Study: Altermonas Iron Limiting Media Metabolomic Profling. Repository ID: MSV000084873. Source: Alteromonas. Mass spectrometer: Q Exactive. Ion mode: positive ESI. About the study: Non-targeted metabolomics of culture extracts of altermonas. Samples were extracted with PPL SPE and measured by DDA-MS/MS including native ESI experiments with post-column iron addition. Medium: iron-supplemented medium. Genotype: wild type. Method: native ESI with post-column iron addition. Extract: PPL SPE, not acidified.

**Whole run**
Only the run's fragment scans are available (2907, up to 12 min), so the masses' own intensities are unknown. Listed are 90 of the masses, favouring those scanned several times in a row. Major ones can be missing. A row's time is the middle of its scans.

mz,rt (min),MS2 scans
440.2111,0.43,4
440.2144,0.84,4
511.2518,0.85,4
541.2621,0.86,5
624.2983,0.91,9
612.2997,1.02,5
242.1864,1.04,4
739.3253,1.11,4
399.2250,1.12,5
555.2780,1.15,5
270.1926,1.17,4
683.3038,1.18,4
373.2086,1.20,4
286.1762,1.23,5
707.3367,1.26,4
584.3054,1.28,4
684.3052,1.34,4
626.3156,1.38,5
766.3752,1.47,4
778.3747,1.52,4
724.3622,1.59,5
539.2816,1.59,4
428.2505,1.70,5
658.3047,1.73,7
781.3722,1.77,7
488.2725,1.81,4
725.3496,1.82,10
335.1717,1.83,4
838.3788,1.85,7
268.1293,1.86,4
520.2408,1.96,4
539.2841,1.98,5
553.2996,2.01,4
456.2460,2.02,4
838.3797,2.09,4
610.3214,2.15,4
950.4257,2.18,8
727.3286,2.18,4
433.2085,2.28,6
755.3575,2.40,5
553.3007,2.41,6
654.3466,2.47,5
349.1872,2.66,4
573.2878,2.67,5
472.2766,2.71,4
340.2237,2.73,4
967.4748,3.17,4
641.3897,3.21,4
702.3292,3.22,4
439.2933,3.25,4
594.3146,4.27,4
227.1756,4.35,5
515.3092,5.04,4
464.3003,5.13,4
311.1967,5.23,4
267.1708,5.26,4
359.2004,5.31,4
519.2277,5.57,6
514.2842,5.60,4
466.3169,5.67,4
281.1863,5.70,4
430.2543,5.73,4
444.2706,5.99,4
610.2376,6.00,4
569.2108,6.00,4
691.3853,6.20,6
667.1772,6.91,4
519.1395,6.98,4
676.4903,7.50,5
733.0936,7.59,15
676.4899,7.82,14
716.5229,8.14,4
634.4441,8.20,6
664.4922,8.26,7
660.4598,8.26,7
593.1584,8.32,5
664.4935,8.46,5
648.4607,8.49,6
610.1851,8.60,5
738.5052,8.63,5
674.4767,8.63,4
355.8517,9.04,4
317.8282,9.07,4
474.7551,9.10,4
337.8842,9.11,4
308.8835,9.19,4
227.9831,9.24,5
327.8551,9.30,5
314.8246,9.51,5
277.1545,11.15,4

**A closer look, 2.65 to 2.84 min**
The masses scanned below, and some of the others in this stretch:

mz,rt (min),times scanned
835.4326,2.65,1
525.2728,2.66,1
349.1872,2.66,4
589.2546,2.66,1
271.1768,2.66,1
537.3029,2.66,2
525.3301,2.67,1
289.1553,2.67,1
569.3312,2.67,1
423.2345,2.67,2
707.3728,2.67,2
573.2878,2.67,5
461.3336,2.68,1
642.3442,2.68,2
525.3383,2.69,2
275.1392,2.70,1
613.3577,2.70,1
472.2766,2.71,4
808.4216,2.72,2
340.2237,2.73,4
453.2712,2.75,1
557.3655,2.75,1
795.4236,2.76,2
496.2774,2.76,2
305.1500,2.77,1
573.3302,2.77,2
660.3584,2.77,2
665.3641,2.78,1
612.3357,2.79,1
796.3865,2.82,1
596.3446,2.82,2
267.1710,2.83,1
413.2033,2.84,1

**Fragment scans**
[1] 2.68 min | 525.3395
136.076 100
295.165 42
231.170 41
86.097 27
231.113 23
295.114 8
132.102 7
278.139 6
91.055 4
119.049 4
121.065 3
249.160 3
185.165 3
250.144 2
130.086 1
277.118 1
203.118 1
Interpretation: Fragments with one fitting formula: 136.076 C8H10NO+, 132.102 C6H14NO2+, 86.097 C5H12N+.

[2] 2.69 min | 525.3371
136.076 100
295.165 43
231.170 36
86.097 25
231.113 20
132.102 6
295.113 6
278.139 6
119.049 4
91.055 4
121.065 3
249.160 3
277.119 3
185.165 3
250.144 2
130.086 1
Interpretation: Fragments with one fitting formula: 136.076 C8H10NO+, 132.102 C6H14NO2+, 86.097 C5H12N+. Candidate ion formulas, none certain: C28H49N2O5S+, score 0.43.

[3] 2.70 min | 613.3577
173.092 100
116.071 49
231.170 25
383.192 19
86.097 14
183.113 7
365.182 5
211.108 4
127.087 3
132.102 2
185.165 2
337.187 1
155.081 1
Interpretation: Ion formula probably C28H49N6O9+. Confidence 0.71.
Assigned peaks:
- 86.097 C5H12N+
- 116.071 C5H10NO2+
- 173.092 C7H13N2O3+
- 183.113 C9H15N2O2+
- 211.108 C10H15N2O3+
- 231.170 C11H23N2O3+
- 383.192 C17H27N4O6+

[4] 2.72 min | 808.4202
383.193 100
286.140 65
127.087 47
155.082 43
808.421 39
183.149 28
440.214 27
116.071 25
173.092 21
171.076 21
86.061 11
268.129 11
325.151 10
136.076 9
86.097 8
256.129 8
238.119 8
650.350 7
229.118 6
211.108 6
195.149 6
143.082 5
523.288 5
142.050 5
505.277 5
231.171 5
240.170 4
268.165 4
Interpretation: Fragments with one fitting formula: 173.092 C7H13N2O3+, 171.076 C7H11N2O3+, 155.082 C7H11N2O2+, 143.082 C6H11N2O2+, 136.076 C8H10NO+, 127.087 C6H11N2O+, 116.071 C5H10NO2+, 86.097 C5H12N+, 86.061 C4H8NO+.

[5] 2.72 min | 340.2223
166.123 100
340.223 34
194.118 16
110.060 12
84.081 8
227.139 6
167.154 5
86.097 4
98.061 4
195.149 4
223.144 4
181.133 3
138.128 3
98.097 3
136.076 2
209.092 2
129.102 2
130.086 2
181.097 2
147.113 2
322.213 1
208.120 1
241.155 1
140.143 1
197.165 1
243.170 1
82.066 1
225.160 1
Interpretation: C17H30N3O4+; most likely C17H29N3O4 as [M+H]+. No structure assigned. Confidence 0.89.
Assigned peaks:
- 84.081 C5H10N+
- 110.060 C6H8NO+
- 166.123 C10H16NO+
- 167.154 C10H19N2+
- 194.118 C11H16NO2+
- 227.139 C11H19N2O3+
- 340.223 C17H30N3O4+ precursor

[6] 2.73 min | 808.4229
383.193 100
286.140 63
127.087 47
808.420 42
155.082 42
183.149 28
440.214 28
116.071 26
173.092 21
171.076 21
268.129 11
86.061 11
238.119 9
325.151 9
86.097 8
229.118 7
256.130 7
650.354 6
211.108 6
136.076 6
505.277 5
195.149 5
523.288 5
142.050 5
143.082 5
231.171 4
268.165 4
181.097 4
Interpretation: Fragments with one fitting formula: 173.092 C7H13N2O3+, 171.076 C7H11N2O3+, 155.082 C7H11N2O2+, 136.076 C8H10NO+, 127.087 C6H11N2O+, 116.071 C5H10NO2+, 86.097 C5H12N+, 86.061 C4H8NO+.

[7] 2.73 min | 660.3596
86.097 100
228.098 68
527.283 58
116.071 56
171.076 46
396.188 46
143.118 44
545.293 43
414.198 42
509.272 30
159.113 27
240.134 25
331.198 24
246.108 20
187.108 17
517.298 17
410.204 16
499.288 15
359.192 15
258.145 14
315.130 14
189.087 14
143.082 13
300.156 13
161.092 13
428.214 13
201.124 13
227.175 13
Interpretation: C28H50N7O11+; most likely C28H49N7O11 as [M+H]+. No structure assigned. Confidence 0.84.
Assigned peaks:
- 86.097 C5H12N+
- 116.071 C5H10NO2+
- 143.082 C6H11N2O2+
- 143.118 C7H15N2O+
- 159.113 C7H15N2O2+
- 161.092 C6H13N2O3+
- 171.076 C7H11N2O3+
- 187.108 C8H15N2O3+
- 189.087 C7H13N2O4+
- 201.124 C9H17N2O3+
- 227.175 C12H23N2O2+
- 228.098 C9H14N3O4+
- 240.134 C11H18N3O3+
- 246.108 C9H16N3O5+
- 331.198 C14H27N4O5+
- 517.298 C22H41N6O8+
- 545.293 C23H41N6O9+

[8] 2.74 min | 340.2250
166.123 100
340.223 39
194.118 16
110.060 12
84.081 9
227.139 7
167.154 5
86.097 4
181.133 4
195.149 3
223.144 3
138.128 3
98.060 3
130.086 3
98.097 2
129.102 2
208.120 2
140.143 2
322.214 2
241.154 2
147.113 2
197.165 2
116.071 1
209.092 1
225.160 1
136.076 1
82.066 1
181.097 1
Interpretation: C17H30N3O4+; most likely C17H29N3O4 as [M+H]+. No structure assigned. Confidence 0.89.
Assigned peaks:
- 84.081 C5H10N+
- 86.097 C5H12N+
- 110.060 C6H8NO+
- 166.123 C10H16NO+
- 167.154 C10H19N2+
- 194.118 C11H16NO2+
- 227.139 C11H19N2O3+
- 340.223 C17H30N3O4+ precursor

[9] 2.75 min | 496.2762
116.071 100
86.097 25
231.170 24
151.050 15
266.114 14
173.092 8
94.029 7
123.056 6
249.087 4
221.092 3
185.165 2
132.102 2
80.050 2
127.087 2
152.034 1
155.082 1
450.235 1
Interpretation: Fragments with one fitting formula: 173.092 C7H13N2O3+, 123.056 C6H7N2O+, 116.071 C5H10NO2+, 94.029 C5H4NO+, 86.097 C5H12N+.

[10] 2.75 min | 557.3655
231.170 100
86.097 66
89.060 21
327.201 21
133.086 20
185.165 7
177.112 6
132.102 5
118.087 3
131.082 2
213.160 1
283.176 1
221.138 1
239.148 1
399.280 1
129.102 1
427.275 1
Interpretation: Ion formula probably C26H49N6O7+. Confidence 0.51.
Assigned peaks:
- 86.097 C5H12N+
- 132.102 C6H14NO2+
- 185.165 C10H21N2O+
- 231.170 C11H23N2O3+
- 327.201 C15H27N4O4+

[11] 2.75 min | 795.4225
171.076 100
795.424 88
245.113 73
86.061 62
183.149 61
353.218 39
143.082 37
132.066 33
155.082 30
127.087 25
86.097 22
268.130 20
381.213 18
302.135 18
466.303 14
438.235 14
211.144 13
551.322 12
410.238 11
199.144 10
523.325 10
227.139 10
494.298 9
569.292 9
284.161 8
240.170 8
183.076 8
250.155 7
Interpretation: Fragments with one fitting formula: 171.076 C7H11N2O3+, 155.082 C7H11N2O2+, 143.082 C6H11N2O2+, 132.066 C5H10NO3+, 127.087 C6H11N2O+, 86.097 C5H12N+, 86.061 C4H8NO+.

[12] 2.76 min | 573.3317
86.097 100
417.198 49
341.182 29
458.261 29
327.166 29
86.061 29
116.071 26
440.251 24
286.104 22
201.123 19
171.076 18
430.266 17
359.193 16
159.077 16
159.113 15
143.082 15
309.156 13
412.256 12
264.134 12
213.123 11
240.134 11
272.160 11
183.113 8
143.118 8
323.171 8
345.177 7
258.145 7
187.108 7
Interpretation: Fragments with one fitting formula: 171.076 C7H11N2O3+, 159.077 C6H11N2O3+, 143.118 C7H15N2O+, 143.082 C6H11N2O2+, 116.071 C5H10NO2+, 86.097 C5H12N+, 86.061 C4H8NO+.

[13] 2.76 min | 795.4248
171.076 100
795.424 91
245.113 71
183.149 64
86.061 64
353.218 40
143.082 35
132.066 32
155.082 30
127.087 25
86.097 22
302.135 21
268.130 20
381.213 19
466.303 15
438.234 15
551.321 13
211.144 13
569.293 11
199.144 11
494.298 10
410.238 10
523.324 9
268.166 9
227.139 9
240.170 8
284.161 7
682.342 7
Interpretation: Fragments with one fitting formula: 171.076 C7H11N2O3+, 155.082 C7H11N2O2+, 143.082 C6H11N2O2+, 132.066 C5H10NO3+, 127.087 C6H11N2O+, 86.097 C5H12N+, 86.061 C4H8NO+.

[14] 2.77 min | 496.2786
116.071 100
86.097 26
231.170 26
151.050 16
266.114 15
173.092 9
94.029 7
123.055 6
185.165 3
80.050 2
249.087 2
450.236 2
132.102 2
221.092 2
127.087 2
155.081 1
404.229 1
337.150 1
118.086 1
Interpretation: Fragments with one fitting formula: 173.092 C7H13N2O3+, 123.055 C6H7N2O+, 116.071 C5H10NO2+, 94.029 C5H4NO+, 86.097 C5H12N+.

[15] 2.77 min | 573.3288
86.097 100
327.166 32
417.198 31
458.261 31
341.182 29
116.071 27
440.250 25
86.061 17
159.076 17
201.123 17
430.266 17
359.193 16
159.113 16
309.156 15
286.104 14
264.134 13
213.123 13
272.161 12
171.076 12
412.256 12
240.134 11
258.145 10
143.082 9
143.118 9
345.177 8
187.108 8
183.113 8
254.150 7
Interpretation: Fragments with one fitting formula: 171.076 C7H11N2O3+, 159.076 C6H11N2O3+, 143.082 C6H11N2O2+, 116.071 C5H10NO2+, 86.097 C5H12N+, 86.061 C4H8NO+.

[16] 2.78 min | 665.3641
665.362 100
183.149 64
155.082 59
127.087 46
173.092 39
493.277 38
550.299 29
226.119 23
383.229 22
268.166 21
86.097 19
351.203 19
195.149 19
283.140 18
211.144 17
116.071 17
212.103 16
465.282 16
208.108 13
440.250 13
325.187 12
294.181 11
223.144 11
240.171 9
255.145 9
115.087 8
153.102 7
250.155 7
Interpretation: C30H49N8O9+; most likely C30H48N8O9 as [M+H]+. No structure assigned. Confidence 0.77.
Assigned peaks:
- 86.097 C5H12N+
- 115.087 C5H11N2O+
- 116.071 C5H10NO2+
- 127.087 C6H11N2O+
- 153.102 C8H13N2O+
- 155.082 C7H11N2O2+
- 173.092 C7H13N2O3+
- 183.149 C10H19N2O+
- 195.149 C11H19N2O+
- 208.108 C10H14N3O2+
- 211.144 C11H19N2O2+
- 212.103 C9H14N3O3+
- 223.144 C12H19N2O2+
- 226.119 C10H16N3O3+
- 240.171 C12H22N3O2+
- 250.155 C13H20N3O2+
- 268.166 C13H22N3O3+
- 294.181 C15H24N3O3+
- 440.250 C20H34N5O6+
- 493.277 C23H37N6O6+
- 550.299 C25H40N7O7+
- 665.362 C30H49N8O9+ precursor

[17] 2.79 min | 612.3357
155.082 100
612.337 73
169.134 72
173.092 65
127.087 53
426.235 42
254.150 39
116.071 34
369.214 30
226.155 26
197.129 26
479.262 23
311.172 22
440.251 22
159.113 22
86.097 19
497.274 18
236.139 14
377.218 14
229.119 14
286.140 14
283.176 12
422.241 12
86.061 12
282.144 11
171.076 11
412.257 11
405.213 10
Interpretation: Ion formula probably C27H46N7O9+. Another ion of the same compound would help confirm this. Confidence 0.75.
Assigned peaks:
- 86.061 C4H8NO+
- 86.097 C5H12N+
- 116.071 C5H10NO2+
- 127.087 C6H11N2O+
- 155.082 C7H11N2O2+
- 159.113 C7H15N2O2+
- 169.134 C9H17N2O+
- 171.076 C7H11N2O3+
- 173.092 C7H13N2O3+
- 197.129 C10H17N2O2+
- 226.155 C11H20N3O2+
- 236.139 C12H18N3O2+
- 254.150 C12H20N3O3+
- 282.144 C13H20N3O4+
- 286.140 C12H20N3O5+
- 412.257 C19H34N5O5+
- 426.235 C19H32N5O6+
- 440.251 C20H34N5O6+
- 612.337 C27H46N7O9+ precursor

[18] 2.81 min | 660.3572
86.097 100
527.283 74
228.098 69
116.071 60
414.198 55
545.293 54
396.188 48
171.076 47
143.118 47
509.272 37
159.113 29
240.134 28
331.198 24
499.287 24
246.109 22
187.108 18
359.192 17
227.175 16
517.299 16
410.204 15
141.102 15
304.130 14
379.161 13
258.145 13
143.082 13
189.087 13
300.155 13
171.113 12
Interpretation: C28H50N7O11+; most likely C28H49N7O11 as [M+H]+. No structure assigned. Confidence 0.84.
Assigned peaks:
- 86.097 C5H12N+
- 116.071 C5H10NO2+
- 141.102 C7H13N2O+
- 143.082 C6H11N2O2+
- 143.118 C7H15N2O+
- 159.113 C7H15N2O2+
- 171.076 C7H11N2O3+
- 171.113 C8H15N2O2+
- 187.108 C8H15N2O3+
- 189.087 C7H13N2O4+
- 227.175 C12H23N2O2+
- 228.098 C9H14N3O4+
- 240.134 C11H18N3O3+
- 246.109 C9H16N3O5+
- 258.145 C11H20N3O4+
- 300.155 C13H22N3O5+
- 331.198 C14H27N4O5+
- 545.293 C23H41N6O9+

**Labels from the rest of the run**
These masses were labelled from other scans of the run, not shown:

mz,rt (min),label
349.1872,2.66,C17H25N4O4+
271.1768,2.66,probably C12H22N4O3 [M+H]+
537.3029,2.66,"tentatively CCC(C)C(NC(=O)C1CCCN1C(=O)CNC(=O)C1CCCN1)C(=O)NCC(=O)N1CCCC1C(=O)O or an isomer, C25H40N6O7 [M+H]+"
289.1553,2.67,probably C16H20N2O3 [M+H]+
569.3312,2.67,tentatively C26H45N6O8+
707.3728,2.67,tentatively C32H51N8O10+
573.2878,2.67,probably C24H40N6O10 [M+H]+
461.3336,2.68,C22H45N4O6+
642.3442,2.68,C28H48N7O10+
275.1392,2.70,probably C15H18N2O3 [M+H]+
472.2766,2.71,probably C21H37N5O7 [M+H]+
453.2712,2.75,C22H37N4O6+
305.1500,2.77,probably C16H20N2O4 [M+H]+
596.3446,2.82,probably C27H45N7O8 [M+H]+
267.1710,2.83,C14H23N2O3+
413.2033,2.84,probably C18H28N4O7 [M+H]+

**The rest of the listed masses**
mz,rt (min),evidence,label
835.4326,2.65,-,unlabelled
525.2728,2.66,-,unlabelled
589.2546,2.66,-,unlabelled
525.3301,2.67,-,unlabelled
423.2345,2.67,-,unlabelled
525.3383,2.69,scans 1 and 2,unlabelled
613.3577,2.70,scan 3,tentatively C28H49N6O9+
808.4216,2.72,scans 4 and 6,unlabelled
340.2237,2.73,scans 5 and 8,probably C17H29N3O4 [M+H]+
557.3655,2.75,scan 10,tentatively C26H49N6O7+
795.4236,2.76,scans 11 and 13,unlabelled
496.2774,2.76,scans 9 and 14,unlabelled
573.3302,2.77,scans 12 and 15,unlabelled
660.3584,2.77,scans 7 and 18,probably C28H49N7O11 [M+H]+
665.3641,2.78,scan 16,probably C30H48N8O9 [M+H]+
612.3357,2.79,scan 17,tentatively C27H46N7O9+
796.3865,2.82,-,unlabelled